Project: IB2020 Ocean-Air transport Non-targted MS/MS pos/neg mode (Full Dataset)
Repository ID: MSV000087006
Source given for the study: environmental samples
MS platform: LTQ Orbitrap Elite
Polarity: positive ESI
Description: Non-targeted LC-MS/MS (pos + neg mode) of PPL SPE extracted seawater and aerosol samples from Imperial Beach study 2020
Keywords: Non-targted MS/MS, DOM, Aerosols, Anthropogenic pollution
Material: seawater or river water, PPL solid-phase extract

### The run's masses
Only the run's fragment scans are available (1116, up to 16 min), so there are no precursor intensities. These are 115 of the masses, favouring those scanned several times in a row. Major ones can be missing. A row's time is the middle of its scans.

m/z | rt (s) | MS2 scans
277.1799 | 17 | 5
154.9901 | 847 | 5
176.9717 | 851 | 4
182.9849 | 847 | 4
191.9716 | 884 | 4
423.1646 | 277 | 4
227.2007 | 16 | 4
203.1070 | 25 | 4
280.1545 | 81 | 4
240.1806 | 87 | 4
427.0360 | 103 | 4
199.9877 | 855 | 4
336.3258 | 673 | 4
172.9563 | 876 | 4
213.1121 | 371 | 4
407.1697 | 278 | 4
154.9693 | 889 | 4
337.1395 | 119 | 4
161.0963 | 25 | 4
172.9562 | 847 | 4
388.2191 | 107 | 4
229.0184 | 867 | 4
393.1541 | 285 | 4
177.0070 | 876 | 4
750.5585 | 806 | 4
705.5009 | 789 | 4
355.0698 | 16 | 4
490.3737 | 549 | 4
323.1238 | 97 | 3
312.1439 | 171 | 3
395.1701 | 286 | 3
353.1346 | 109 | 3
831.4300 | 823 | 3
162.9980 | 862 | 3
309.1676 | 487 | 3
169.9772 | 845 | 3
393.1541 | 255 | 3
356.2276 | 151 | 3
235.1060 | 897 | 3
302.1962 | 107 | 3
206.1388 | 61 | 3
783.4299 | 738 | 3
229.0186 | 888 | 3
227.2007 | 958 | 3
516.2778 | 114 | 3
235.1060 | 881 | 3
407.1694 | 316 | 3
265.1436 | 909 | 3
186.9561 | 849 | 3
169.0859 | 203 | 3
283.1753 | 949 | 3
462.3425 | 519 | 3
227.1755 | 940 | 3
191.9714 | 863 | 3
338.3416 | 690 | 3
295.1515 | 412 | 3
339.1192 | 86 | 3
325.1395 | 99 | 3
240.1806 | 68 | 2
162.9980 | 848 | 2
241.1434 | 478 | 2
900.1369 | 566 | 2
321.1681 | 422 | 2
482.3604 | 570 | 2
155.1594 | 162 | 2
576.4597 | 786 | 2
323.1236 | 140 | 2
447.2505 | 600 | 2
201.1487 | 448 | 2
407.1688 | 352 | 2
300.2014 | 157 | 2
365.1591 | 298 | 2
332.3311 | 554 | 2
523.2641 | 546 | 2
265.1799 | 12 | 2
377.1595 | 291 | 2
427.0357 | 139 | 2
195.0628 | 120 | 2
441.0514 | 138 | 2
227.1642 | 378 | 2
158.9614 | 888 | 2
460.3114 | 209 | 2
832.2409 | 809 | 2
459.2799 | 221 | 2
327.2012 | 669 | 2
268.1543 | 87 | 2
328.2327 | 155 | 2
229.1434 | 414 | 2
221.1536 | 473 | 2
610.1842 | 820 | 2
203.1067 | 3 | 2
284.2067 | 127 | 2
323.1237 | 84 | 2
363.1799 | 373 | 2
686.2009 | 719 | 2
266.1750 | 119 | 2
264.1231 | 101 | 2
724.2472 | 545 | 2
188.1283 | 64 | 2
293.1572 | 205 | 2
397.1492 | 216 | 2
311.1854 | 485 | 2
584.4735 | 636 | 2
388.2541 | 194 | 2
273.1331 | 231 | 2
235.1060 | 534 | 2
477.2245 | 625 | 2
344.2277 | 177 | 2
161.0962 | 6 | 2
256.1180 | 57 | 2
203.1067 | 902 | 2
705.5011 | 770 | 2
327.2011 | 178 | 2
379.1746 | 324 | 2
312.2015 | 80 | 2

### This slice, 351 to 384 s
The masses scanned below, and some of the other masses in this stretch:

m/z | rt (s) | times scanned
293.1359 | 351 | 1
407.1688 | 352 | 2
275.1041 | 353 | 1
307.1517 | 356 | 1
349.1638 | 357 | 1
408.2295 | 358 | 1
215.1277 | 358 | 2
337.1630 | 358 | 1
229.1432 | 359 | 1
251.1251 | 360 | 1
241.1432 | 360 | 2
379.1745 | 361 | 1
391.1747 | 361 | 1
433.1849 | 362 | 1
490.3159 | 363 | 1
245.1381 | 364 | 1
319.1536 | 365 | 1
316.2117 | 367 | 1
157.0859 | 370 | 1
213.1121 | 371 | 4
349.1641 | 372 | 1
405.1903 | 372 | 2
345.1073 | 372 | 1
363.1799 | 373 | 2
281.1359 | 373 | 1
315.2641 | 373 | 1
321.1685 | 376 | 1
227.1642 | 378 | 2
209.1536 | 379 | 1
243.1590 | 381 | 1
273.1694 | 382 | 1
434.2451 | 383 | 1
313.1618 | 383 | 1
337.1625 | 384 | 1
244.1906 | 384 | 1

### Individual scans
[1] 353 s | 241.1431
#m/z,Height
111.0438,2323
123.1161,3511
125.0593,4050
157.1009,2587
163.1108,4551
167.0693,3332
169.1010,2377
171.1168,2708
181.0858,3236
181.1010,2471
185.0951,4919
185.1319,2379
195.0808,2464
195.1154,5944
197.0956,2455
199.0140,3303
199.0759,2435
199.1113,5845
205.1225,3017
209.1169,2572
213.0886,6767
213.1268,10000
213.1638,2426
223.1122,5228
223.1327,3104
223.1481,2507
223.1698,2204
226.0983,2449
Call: Mass differences fit H2O to 223.1327, CH4O to 209.1169. Low-mass fragments fit 163.1108 C11H15O+, 125.0593 C7H9O2+, 123.1161 C9H15+, 111.0438 C6H7O2+.

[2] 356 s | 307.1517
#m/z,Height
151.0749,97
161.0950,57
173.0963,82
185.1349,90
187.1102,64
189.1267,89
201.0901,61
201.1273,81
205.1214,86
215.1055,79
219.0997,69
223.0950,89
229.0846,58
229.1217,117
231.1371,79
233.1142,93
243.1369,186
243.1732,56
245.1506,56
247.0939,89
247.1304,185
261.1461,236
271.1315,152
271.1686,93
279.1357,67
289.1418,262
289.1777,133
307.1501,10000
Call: Mass differences fit CH2O2 to 261.1461, C2H4O2 to 247.1304. Best ion formula, uncertain: C15H24NaO5+. This ion alone may not settle the call. (p = 0.87)

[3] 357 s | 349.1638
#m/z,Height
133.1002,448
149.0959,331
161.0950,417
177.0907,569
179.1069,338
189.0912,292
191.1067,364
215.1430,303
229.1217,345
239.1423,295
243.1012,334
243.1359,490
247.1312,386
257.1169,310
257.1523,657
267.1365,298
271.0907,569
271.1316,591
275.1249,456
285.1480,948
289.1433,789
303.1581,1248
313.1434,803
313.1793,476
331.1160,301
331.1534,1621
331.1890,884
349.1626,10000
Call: Mass differences fit CH2O2 to 303.1581. Peaks explained: 331.1534 C19H23O5+, 303.1581 C18H23O4+, 285.1480 C18H21O3+, 257.1523 C17H21O2+. Ion C19H25O6+, likely [M+H]+ of C19H24O6; structure open. (p = 0.84)

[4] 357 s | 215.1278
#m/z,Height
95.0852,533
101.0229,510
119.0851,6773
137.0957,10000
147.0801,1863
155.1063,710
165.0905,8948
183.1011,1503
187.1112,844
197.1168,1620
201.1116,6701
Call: Composition C11H19O4+; not identified further. (p = 1.00)

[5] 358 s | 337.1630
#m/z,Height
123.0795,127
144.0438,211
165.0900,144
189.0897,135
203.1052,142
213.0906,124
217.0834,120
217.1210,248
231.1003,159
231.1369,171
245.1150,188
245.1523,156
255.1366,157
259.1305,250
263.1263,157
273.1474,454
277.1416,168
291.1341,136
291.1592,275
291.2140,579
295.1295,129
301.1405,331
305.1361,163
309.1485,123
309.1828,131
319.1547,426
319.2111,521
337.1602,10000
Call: Mass differences fit CH4O to 305.1361, 2 H2O to 301.1405, C2H4O2 to 277.1416. Best ion formula, uncertain: C16H26NaO6+. This ion alone may not settle the call.

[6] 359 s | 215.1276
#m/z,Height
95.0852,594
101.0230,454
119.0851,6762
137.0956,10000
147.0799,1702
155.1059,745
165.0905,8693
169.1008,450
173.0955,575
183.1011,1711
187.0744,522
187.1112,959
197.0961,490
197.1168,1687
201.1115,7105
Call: Assigned product ions: 201.1115 C10H17O4+, 165.0905 C10H13O2+, 137.0956 C9H13O+, 119.0851 C9H11+. Ion C11H19O4+, likely [M+H]+ of C11H18O4; structure open. (p = 0.98).
Chance of each structure for C11H18O4 [M+H]+: 3-cyclohexyl-4-methoxy-4-oxobutanoic acid, COC(=O)C(CC(=O)O)C1CCCCC1: 8% | 2-(cyclohexylmethyl)-3-methoxy-3-oxopropanoic acid, COC(=O)C(CC1CCCCC1)C(=O)O: 4% | other: 88%

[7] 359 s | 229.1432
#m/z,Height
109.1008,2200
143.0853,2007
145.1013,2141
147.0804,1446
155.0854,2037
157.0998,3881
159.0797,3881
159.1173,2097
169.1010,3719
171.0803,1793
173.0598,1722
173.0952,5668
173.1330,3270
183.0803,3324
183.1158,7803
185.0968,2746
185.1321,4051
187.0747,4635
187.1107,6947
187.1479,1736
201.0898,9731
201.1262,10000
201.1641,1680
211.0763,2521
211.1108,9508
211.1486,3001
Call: Composition C12H21O4+; not identified further. A better scan would help confirm this.

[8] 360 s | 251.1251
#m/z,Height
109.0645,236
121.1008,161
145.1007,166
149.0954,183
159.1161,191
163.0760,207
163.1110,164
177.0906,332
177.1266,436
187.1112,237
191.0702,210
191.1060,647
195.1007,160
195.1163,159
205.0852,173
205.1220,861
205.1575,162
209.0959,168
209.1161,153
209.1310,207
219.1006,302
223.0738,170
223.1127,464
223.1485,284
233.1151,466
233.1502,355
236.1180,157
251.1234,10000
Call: Best ion formula, uncertain: C12H20NaO4+. A better scan would help confirm this.

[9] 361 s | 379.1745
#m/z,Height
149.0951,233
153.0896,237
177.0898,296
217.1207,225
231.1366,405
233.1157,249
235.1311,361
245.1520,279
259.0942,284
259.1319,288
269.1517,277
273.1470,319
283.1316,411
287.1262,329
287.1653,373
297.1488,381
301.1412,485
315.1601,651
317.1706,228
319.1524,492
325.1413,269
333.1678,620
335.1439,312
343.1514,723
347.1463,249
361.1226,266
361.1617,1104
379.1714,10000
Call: Mass differences fit H2O to 361.1617, 2 H2O to 343.1514, CH2O2 to 333.1678, C2H4O2 to 319.1524. Ion C20H27O7+, likely [M+H]+ of C20H26O7; structure open. (p = 0.89)

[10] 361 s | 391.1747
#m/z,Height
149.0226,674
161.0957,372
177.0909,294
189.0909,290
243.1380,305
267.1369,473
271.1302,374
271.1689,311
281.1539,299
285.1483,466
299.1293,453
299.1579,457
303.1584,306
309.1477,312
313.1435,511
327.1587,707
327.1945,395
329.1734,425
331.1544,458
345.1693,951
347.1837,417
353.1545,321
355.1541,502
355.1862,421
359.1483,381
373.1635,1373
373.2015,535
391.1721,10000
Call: Mass differences fit H2O to 373.1635, CO2 to 347.1837. Fragments: 373.1635 C21H25O6+, 327.1587 C20H23O4+. Ion C21H27O7+, likely [M+H]+ of C21H26O7; structure open. (p = 0.73)

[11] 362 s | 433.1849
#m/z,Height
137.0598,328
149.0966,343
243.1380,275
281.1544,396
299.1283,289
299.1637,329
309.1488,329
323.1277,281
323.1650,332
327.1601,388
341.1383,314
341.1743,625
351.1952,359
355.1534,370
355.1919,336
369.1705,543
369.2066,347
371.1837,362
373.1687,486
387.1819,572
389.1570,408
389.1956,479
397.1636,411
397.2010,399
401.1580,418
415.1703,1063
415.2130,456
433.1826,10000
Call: Mass differences fit CH4O to 401.1580. Best ion formula, uncertain: C23H29O8+. A better scan would help confirm this.

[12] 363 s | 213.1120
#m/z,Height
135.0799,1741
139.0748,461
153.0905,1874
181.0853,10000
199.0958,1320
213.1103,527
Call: Assigned ions: 199.0958 C10H15O4+, 181.0853 C10H13O3+, 153.0905 C9H13O2+, 139.0748 C8H11O2+, 135.0799 C9H11O+. Composition C11H17O4+; not identified further. (p = 1.00)

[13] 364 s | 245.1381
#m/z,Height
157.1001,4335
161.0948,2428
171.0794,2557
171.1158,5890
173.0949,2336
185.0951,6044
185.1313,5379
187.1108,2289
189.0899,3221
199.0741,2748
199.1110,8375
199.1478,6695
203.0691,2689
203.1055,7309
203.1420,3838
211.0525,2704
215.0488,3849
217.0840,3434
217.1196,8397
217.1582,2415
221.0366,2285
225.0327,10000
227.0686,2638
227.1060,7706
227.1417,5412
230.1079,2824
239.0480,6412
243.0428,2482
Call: Best ion formula, uncertain: C12H21O5+. This ion alone may not settle the call.

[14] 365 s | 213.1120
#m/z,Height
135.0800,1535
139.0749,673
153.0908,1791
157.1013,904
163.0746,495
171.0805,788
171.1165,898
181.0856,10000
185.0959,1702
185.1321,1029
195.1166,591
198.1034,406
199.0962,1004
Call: Peaks explained: 199.0962 C10H15O4+, 181.0856 C10H13O3+, 163.0746 C10H11O2+, 153.0908 C9H13O2+, 139.0749 C8H11O2+, 135.0800 C9H11O+. Ion C11H17O4+, likely [M+H]+ of C11H16O4; structure open. (p = 0.95)

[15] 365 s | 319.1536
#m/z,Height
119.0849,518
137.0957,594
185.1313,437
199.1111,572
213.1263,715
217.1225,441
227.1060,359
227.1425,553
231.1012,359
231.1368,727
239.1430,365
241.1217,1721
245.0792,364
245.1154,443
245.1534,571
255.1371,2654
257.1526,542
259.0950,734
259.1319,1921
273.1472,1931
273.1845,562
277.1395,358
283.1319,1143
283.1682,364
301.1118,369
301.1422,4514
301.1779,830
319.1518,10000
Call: Ion C18H23O5+, likely [M+H]+ of C18H22O5; structure open. (p = 0.87)

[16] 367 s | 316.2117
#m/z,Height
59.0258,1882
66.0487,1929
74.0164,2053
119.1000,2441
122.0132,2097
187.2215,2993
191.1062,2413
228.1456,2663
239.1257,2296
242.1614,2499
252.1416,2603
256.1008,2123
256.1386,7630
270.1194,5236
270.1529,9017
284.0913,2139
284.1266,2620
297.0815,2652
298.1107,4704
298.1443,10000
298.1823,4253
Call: Best ion formula, uncertain: C16H30NO5+. This ion alone may not settle the call.

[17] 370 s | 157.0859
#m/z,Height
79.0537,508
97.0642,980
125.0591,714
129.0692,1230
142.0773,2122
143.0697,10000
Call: Assigned ions: 143.0697 C7H11O3+, 125.0591 C7H9O2+, 97.0642 C6H9O+. Composition C8H13O3+; not identified further. (p = 1.00)

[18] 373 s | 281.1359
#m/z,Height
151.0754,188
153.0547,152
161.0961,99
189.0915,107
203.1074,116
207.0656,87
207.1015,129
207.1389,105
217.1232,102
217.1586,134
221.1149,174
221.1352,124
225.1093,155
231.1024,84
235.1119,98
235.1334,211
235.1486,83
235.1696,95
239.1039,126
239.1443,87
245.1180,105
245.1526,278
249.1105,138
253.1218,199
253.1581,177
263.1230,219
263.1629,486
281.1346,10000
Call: Mass differences fit C2H4O2 to 221.1149. Composition C13H22NaO5+; not identified further. This ion alone may not settle the call.

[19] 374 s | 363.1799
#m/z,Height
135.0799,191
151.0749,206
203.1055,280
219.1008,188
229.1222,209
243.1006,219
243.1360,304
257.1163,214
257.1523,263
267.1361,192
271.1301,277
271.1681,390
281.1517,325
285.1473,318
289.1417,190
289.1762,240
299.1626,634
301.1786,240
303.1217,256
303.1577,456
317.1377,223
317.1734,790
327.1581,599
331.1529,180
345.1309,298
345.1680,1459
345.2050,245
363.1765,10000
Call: Fragments: 345.1680 C20H25O5+, 317.1734 C19H25O4+, 299.1626 C19H23O3+. Ion C20H27O6+, likely [M+H]+ of C20H26O6; structure open. (p = 0.94)

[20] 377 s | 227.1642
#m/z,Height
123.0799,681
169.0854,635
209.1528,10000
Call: Fragments: 209.1528 C13H21O2+, 169.0854 C9H13O3+, 123.0799 C8H11O+. Composition C13H23O3+; not identified further. (p = 1.00)

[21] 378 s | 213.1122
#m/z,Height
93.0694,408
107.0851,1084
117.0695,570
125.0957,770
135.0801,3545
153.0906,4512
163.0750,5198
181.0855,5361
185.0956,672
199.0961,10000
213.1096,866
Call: Fragment formulas: 199.0961 C10H15O4+, 181.0855 C10H13O3+, 163.0750 C10H11O2+, 153.0906 C9H13O2+. Composition C11H17O4+; not identified further. (p = 1.00)

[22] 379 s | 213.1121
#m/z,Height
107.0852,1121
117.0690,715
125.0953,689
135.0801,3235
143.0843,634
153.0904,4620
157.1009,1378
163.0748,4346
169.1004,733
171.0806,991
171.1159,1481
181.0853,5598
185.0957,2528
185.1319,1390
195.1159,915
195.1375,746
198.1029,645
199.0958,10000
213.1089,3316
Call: Fragment formulas: 199.0958 C10H15O4+, 181.0853 C10H13O3+. Ion C11H17O4+, likely [M+H]+ of C11H16O4; structure open. (p = 0.96)

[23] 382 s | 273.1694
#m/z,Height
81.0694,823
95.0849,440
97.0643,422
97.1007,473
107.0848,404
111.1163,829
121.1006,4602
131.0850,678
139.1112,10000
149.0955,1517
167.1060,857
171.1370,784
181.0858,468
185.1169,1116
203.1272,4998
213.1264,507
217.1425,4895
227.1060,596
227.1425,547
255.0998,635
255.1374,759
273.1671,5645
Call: Assigned ions: 217.1425 C11H21O4+, 203.1272 C10H19O4+, 139.1112 C9H15O+. Ion C14H25O5+, likely [M+H]+ of C14H24O5; structure open. (p = 0.77).
Chance of each structure for C14H24O5 [M+H]+: 10-[(E)-4-hydroxybut-2-enoxy]-10-oxodecanoic acid, O=C(O)CCCCCCCCC(=O)OCC=CCO: 10% | other: 90%

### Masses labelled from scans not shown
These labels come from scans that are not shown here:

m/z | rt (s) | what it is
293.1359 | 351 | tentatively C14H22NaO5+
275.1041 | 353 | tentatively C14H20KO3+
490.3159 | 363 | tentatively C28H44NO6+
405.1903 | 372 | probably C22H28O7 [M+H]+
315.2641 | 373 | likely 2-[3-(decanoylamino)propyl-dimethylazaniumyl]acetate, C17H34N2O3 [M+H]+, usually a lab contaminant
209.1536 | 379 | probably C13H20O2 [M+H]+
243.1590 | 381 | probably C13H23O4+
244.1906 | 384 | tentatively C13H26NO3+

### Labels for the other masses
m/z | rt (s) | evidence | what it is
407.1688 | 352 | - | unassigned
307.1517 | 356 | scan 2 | tentatively C15H24NaO5+
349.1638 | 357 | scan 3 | probably C19H24O6 [M+H]+
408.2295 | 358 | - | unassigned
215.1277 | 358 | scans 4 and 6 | probably C11H18O4 [M+H]+
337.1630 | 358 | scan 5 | tentatively C16H26NaO6+
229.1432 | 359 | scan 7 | probably C12H21O4+
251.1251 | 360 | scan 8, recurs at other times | tentatively C12H20NaO4+ (perhaps background, or a peak's tail)
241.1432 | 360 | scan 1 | unassigned
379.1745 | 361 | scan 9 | probably C20H26O7 [M+H]+
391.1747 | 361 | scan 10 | probably C21H26O7 [M+H]+
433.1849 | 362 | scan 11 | tentatively C23H29O8+
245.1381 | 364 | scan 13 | tentatively C12H21O5+
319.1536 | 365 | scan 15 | probably C18H22O5 [M+H]+
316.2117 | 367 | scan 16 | tentatively C16H30NO5+
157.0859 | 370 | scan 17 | C8H13O3+
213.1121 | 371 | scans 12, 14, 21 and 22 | probably C11H16O4 [M+H]+
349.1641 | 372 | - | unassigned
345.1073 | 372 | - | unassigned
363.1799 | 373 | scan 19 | probably C20H26O6 [M+H]+
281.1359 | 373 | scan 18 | probably C13H22NaO5+
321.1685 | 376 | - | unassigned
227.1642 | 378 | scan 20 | C13H23O3+
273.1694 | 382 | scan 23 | probably C14H24O5 [M+H]+
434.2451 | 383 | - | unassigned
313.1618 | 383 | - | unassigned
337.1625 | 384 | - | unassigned